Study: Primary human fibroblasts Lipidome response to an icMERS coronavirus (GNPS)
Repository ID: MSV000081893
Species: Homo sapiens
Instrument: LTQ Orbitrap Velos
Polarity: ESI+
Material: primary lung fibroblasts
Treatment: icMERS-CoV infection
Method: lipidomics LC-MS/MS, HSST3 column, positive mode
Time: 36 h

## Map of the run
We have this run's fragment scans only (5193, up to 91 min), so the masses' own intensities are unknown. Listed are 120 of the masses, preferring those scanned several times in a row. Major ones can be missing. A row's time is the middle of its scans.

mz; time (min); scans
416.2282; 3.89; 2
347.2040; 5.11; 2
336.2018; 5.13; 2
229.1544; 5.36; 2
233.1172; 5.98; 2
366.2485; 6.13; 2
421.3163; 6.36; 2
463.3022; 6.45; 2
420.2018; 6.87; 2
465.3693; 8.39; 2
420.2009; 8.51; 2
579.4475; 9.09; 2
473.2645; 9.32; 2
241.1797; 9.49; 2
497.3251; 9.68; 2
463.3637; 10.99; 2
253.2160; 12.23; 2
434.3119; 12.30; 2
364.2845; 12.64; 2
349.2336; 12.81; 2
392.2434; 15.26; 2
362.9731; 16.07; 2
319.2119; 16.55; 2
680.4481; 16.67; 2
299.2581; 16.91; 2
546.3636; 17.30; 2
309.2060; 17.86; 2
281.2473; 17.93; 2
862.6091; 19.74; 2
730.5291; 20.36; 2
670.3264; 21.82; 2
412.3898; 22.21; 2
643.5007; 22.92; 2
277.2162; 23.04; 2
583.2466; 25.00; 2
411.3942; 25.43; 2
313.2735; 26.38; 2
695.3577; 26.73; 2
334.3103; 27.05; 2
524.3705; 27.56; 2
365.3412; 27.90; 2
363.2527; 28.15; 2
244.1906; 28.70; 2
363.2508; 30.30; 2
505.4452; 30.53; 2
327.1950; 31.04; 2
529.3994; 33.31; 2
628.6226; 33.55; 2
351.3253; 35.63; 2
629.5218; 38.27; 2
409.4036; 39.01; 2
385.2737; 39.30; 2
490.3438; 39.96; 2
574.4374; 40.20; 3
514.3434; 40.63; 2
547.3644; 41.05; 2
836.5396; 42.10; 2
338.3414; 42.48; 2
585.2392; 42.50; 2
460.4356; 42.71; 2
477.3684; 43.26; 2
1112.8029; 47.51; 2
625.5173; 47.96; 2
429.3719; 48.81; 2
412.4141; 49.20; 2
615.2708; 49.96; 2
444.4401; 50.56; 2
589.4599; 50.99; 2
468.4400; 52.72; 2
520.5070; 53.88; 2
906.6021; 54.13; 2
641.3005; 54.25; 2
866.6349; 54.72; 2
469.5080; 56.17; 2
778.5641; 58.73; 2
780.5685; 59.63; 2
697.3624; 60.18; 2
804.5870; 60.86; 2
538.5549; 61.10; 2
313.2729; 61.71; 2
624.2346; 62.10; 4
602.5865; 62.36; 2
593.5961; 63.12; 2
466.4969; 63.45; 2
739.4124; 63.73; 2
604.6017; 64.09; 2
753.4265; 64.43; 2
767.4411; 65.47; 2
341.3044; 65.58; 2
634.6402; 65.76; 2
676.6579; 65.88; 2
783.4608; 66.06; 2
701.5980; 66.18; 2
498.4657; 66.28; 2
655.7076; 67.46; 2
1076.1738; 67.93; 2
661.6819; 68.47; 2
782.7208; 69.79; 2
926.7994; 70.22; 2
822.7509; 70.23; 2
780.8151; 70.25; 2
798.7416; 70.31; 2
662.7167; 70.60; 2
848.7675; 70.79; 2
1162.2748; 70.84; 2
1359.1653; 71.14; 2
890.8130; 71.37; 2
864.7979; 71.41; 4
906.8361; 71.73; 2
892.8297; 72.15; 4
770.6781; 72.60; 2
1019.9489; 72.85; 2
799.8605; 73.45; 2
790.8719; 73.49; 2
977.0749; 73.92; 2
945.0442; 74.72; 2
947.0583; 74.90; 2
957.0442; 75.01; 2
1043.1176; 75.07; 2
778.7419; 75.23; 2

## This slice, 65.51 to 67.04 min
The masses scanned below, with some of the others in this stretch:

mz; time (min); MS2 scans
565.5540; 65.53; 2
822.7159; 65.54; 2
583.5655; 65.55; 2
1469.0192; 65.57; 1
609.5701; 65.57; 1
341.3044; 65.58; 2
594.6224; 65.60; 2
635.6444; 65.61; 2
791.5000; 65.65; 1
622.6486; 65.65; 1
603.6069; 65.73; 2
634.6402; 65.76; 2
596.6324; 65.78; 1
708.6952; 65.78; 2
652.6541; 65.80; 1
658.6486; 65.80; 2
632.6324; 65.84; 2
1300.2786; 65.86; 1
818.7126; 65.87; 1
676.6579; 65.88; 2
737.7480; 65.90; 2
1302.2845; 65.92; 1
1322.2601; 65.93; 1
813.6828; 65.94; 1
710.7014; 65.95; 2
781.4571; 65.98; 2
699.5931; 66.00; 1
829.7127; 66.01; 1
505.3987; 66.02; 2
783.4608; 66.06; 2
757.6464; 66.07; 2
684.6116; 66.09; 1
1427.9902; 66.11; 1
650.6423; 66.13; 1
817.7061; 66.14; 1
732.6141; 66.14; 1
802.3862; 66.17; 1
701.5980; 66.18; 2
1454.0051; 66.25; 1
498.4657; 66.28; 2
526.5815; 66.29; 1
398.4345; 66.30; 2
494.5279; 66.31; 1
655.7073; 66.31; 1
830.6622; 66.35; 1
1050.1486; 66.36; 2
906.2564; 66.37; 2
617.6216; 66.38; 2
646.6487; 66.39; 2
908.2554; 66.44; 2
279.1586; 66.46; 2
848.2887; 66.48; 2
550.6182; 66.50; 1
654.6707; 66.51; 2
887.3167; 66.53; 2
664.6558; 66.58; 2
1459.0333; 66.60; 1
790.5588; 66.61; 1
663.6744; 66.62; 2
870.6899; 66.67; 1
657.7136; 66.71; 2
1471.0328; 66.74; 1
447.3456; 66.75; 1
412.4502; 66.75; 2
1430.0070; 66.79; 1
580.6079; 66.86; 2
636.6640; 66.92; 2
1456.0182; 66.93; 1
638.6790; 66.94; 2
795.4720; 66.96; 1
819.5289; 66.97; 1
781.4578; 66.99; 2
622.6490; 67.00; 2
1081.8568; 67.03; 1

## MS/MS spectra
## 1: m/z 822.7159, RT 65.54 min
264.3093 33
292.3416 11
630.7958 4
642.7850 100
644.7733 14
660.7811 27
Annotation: Ion formula C50H96NO7+; adduct and structure open. A better scan would help confirm this. Some main peaks are unassigned, so the spectrum may be mixed.

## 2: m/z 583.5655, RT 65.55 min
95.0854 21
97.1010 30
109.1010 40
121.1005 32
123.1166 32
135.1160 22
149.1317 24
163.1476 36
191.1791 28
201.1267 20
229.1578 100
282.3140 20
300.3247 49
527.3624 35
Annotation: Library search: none. No confident formula. By mass alone: 163.1476 C12H19+, 149.1317 C11H17+, 135.1160 C10H15+, 123.1166 C9H15+, 121.1005 C9H13+, 109.1010 C8H13+, 97.1010 C7H13+, 95.0854 C7H11+.

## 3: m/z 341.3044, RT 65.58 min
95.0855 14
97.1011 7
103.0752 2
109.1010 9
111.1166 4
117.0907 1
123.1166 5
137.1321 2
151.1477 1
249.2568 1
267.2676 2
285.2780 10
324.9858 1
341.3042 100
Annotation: Ion formula C21H41O3+; adduct and structure open. Likely class: Glycerolipids.
Peak assignments: 341.3042 precursor | 285.2780 C18H37O2+ | 267.2676 C18H35O+ | 249.2568 C18H33+ | 151.1477 C11H19+ | 137.1321 C10H17+ | 123.1166 C9H15+ | 117.0907 C6H13O2+ | 111.1166 C8H15+ | 109.1010 C8H13+ | 103.0752 C5H11O2+ | 97.1011 C7H13+ | 95.0855 C7H11+

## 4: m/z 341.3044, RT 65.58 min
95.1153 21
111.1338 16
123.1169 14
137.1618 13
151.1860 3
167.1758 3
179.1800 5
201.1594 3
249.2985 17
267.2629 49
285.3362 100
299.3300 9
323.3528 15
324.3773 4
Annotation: Ion formula probably C21H41O3+.

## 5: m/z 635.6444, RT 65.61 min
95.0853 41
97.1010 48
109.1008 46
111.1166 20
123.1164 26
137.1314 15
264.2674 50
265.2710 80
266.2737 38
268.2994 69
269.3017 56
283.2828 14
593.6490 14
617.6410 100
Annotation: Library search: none. No confident formula. By mass alone: 123.1164 C9H15+, 111.1166 C8H15+, 109.1008 C8H13+, 97.1010 C7H13+, 95.0853 C7H11+.

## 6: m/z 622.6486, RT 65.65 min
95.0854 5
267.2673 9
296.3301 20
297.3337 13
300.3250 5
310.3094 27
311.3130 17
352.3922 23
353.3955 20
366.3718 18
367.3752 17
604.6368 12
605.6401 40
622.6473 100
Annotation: Ion formula C41H84NO2+; adduct and structure open.
Peak assignments: 622.6473 precursor | 604.6368 C41H82NO+ | 366.3718 C24H48NO+ | 352.3922 C24H50N+ | 310.3094 C20H40NO+ | 300.3250 C19H42NO+ | 296.3301 C20H42N+ | 267.2673 C18H35O+ | 95.0854 C7H11+

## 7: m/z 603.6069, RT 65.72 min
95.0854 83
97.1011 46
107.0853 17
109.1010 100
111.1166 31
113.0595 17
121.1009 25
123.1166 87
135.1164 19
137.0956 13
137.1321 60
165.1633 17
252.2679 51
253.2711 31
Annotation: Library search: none. Candidate ion formulas, none certain: C41H79O2+ 0.54. Assuming C41H79O2+: fragment formulas: 165.1633 C12H21+, 137.1321 C10H17+, 137.0956 C9H13O+, 135.1164 C10H15+, 123.1166 C9H15+, 121.1009 C9H13+, 113.0595 C6H9O2+, 111.1166 C8H15+, 109.1010 C8H13+, 107.0853 C8H11+, 97.1011 C7H13+, 95.0854 C7H11+.

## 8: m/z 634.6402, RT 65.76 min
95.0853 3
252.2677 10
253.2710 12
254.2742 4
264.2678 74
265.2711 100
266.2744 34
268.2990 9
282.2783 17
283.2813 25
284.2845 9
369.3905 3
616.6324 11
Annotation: Ion formula probably C42H82NO2+. The selected precursor is its M+2 isotope peak.

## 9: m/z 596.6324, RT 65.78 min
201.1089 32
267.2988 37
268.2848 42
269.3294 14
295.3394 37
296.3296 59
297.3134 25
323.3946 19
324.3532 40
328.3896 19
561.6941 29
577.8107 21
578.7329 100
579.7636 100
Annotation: Ion formula probably C39H82NO2+.

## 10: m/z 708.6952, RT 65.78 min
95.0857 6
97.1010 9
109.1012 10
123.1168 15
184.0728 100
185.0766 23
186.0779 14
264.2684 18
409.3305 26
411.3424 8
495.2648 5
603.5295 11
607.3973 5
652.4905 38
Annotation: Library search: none. No confident formula. By mass alone: 123.1168 C9H15+, 109.1012 C8H13+, 97.1010 C7H13+, 95.0857 C7H11+.

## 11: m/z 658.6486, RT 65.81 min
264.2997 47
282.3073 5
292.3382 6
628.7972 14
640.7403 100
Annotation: Ion formula C44H84NO2+; adduct and structure open. A better scan would help confirm this. Some main peaks are unassigned, so the spectrum may be mixed.

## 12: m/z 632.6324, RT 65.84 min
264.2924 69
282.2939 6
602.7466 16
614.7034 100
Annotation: Reads as inorganic or metal-containing ion.

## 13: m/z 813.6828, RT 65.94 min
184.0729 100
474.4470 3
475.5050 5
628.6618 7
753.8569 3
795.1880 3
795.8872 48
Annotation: Fragments are those of a sphingomyelin. Mass fits SM 42:2;O2, C47H93N2O6P, as [M+H]+.
Peak assignments: 184.0729 C5H15NO4P+

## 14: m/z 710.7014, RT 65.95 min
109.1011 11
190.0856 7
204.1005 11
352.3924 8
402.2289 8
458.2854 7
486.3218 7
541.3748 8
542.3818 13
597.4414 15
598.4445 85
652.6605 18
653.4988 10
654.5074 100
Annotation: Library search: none. No confident formula. By mass alone: 109.1011 C8H13+.

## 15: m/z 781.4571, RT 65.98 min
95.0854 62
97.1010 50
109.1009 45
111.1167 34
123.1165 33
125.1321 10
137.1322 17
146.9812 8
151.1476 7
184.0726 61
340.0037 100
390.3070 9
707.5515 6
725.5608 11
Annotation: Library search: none. No confident formula. By mass alone: 151.1476 C11H19+, 137.1322 C10H17+, 125.1321 C9H17+, 123.1165 C9H15+, 111.1167 C8H15+, 109.1009 C8H13+, 97.1010 C7H13+, 95.0854 C7H11+.

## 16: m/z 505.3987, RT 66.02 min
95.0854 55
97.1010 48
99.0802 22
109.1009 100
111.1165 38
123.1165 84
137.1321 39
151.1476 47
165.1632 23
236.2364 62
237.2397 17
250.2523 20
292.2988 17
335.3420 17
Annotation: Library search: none. Candidate ion formulas, none certain: C30H53N2O4+ 0.47. By mass alone: 165.1632 C12H21+, 151.1476 C11H19+, 137.1321 C10H17+, 123.1165 C9H15+, 111.1165 C8H15+, 109.1009 C8H13+, 97.1010 C7H13+, 95.0854 C7H11+.

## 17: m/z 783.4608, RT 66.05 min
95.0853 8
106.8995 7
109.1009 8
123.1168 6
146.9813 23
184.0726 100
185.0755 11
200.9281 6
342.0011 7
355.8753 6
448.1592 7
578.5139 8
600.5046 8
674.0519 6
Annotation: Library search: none. No confident formula. By mass alone: 123.1168 C9H15+, 109.1009 C8H13+, 95.0853 C7H11+.

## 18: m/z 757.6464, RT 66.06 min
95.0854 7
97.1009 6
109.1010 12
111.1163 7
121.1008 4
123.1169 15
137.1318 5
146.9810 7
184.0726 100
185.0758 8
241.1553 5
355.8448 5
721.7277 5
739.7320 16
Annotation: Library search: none. No confident formula. By mass alone: 123.1169 C9H15+, 111.1163 C8H15+, 109.1010 C8H13+, 97.1009 C7H13+, 95.0854 C7H11+.

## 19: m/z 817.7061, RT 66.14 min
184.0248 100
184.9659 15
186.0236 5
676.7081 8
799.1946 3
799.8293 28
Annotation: Ion formula probably C47H96N2O6P+. The selected precursor is its M+2 isotope peak.

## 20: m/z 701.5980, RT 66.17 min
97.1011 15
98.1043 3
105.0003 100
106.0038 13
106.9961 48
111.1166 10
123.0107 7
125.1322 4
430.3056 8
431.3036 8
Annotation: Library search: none. No confident formula. By mass alone: 111.1166 C8H15+, 97.1011 C7H13+.

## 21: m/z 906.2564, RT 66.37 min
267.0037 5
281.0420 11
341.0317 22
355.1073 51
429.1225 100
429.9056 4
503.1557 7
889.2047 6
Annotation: Reads as siloxane background ion. A better scan would help confirm this.

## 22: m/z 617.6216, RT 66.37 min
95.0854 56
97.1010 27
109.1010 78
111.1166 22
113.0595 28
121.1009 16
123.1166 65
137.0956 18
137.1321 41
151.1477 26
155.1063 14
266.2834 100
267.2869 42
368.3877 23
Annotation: Ion formula probably C42H81O2+. Another ion of the same compound would help confirm this.
Peak assignments: 155.1063 C9H15O2+ | 151.1477 C11H19+ | 137.1321 C10H17+ | 137.0956 C9H13O+ | 123.1166 C9H15+ | 121.1009 C9H13+ | 113.0595 C6H9O2+ | 111.1166 C8H15+ | 109.1010 C8H13+ | 97.1010 C7H13+ | 95.0854 C7H11+

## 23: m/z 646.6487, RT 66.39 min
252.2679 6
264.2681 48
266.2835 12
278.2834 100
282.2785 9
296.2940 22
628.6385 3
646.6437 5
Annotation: Level 3: Cer 43:1;O2 | C43H85NO3 | [M+H-H2O]+.
Peak assignments: 646.6437 precursor | 296.2940 C19H38NO+ | 282.2785 C18H36NO+ | 278.2834 C19H36N+ | 266.2835 C18H36N+ | 264.2681 C18H34N+ | 252.2679 C17H34N+

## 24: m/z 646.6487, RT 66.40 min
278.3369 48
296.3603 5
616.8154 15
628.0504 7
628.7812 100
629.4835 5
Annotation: Ion formula C43H84NO2+; adduct and structure open. A better scan would help confirm this. Some main peaks are unassigned, so the spectrum may be mixed.

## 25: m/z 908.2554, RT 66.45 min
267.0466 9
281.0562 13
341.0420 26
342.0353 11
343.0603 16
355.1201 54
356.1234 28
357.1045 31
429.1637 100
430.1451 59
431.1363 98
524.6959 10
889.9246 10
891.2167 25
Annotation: Reads as siloxane background ion. A better scan would help confirm this.

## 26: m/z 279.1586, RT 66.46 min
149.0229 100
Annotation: Ion C16H23O4+, likely [M+H]+ of C16H22O4; structure open. Likely class: Benzene and substituted derivatives. A better scan would help confirm this.
Peak assignments: 149.0229 C8H5O3+

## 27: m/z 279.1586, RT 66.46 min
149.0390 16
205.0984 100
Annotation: Ion formula C16H23O4+; adduct and structure open. A better scan would help confirm this. Some main peaks are unassigned, so the spectrum may be mixed.

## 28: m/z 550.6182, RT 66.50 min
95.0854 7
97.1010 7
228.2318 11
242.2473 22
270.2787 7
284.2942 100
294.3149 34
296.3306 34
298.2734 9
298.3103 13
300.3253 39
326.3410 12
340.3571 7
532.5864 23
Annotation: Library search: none. No confident formula. By mass alone: 97.1010 C7H13+, 95.0854 C7H11+.

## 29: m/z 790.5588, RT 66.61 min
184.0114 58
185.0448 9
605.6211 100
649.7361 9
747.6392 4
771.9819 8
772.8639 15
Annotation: Ion formula C42H81NO10P+; adduct and structure open. Likely class: Glycerophospholipids. A better scan would help confirm this.
Peak assignments: 605.6211 C41H81O2+ | 185.0448 C8H9O5+

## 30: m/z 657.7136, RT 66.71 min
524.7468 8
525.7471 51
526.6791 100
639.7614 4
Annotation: Reads as inorganic or metal-containing ion. A better scan would help confirm this.

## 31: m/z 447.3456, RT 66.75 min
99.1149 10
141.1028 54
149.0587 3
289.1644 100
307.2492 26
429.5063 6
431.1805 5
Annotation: Ion formula probably C28H47O4+. A better scan would help confirm this. Some main peaks are unassigned, so the spectrum may be mixed.

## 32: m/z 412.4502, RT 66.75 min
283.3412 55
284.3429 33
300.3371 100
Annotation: Ion formula C27H58NO+; adduct and structure open. A better scan would help confirm this.

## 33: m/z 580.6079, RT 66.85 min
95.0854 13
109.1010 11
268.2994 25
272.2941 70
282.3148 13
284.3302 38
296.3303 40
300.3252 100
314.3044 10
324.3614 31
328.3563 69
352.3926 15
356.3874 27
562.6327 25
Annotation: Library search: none. No confident formula. By mass alone: 109.1010 C8H13+, 95.0854 C7H11+.

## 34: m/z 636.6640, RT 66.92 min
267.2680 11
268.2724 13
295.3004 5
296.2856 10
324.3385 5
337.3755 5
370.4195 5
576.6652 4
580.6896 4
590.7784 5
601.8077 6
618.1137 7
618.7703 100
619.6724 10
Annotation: Ion formula C42H86NO2+; adduct and structure open. A better scan would help confirm this.

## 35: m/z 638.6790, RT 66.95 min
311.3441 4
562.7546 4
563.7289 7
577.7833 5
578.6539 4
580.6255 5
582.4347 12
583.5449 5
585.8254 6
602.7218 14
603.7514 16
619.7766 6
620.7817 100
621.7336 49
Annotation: Ion formula probably C42H88NO2+.

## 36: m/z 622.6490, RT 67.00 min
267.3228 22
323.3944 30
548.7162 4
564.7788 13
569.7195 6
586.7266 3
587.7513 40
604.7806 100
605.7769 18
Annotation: Ion formula probably C41H84NO2+. A better scan would help confirm this.

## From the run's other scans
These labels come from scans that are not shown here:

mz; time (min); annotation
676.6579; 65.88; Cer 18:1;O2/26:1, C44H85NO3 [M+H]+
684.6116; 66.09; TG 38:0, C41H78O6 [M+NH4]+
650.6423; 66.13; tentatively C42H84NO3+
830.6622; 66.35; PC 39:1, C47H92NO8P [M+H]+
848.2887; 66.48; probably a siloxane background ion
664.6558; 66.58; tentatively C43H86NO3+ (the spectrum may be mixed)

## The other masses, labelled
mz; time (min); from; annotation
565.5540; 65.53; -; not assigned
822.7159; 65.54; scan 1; probably C50H96NO7+ (the spectrum may be mixed)
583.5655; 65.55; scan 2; not assigned
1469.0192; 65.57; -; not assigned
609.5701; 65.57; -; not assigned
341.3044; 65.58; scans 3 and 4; C21H41O3+
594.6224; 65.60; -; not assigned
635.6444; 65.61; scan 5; not assigned
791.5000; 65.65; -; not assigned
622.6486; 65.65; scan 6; C41H84NO2+
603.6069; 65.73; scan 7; not assigned
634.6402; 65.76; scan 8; perhaps an isotope peak of C42H82NO2+
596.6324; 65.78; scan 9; tentatively C39H82NO2+
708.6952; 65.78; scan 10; not assigned
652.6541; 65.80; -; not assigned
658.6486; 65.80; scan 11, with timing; probably [M+H-H2O]+ of the molecule that gives 676.6579 (Cer 18:1;O2/26:1)
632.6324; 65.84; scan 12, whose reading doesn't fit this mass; not assigned
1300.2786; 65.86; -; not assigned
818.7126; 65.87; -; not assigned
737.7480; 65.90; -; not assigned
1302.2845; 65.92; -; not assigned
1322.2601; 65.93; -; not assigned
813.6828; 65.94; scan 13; SM 42:2;O2, C47H93N2O6P [M+H]+
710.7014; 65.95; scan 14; not assigned
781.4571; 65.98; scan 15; not assigned
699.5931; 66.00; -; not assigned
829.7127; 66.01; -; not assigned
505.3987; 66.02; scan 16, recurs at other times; not assigned (perhaps background, or a peak's tail)
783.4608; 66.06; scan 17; not assigned
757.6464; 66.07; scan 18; not assigned
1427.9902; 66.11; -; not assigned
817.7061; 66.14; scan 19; perhaps an isotope peak of C47H96N2O6P+
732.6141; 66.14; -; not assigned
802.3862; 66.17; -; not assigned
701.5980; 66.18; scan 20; not assigned
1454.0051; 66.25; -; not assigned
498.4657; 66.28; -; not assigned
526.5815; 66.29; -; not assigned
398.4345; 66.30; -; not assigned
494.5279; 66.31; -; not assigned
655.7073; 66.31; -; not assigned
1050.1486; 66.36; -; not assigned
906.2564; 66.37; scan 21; probably a siloxane background ion
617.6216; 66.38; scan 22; tentatively C42H81O2+
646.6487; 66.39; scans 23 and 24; Cer 43:1;O2, C43H85NO3 [M+H-H2O]+
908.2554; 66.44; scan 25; probably a siloxane background ion
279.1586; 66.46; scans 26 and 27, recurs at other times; probably C16H22O4 [M+H]+ (perhaps background, or a peak's tail)
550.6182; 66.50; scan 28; not assigned
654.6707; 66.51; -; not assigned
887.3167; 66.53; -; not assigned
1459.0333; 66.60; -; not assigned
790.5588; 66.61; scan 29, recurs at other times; probably C42H81NO10P+ (perhaps background, or a peak's tail)
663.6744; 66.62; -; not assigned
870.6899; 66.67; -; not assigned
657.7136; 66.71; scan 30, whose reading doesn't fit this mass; not assigned
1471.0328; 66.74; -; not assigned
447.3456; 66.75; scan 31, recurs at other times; tentatively C28H47O4+ (the spectrum may be mixed) (perhaps background, or a peak's tail)
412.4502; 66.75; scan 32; probably C27H58NO+
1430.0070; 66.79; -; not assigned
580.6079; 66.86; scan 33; not assigned
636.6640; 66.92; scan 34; probably C42H86NO2+
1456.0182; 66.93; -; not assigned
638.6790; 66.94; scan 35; tentatively C42H88NO2+
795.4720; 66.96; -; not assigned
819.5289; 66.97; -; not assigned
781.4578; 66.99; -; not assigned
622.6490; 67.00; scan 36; tentatively C41H84NO2+
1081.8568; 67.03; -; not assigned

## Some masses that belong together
- At 65.88 min, 2 masses probably come from one molecule, Cer 18:1;O2/26:1 (C44H85NO3): 676.6579 [M+H]+ and 658.6486 [M+H-H2O]+.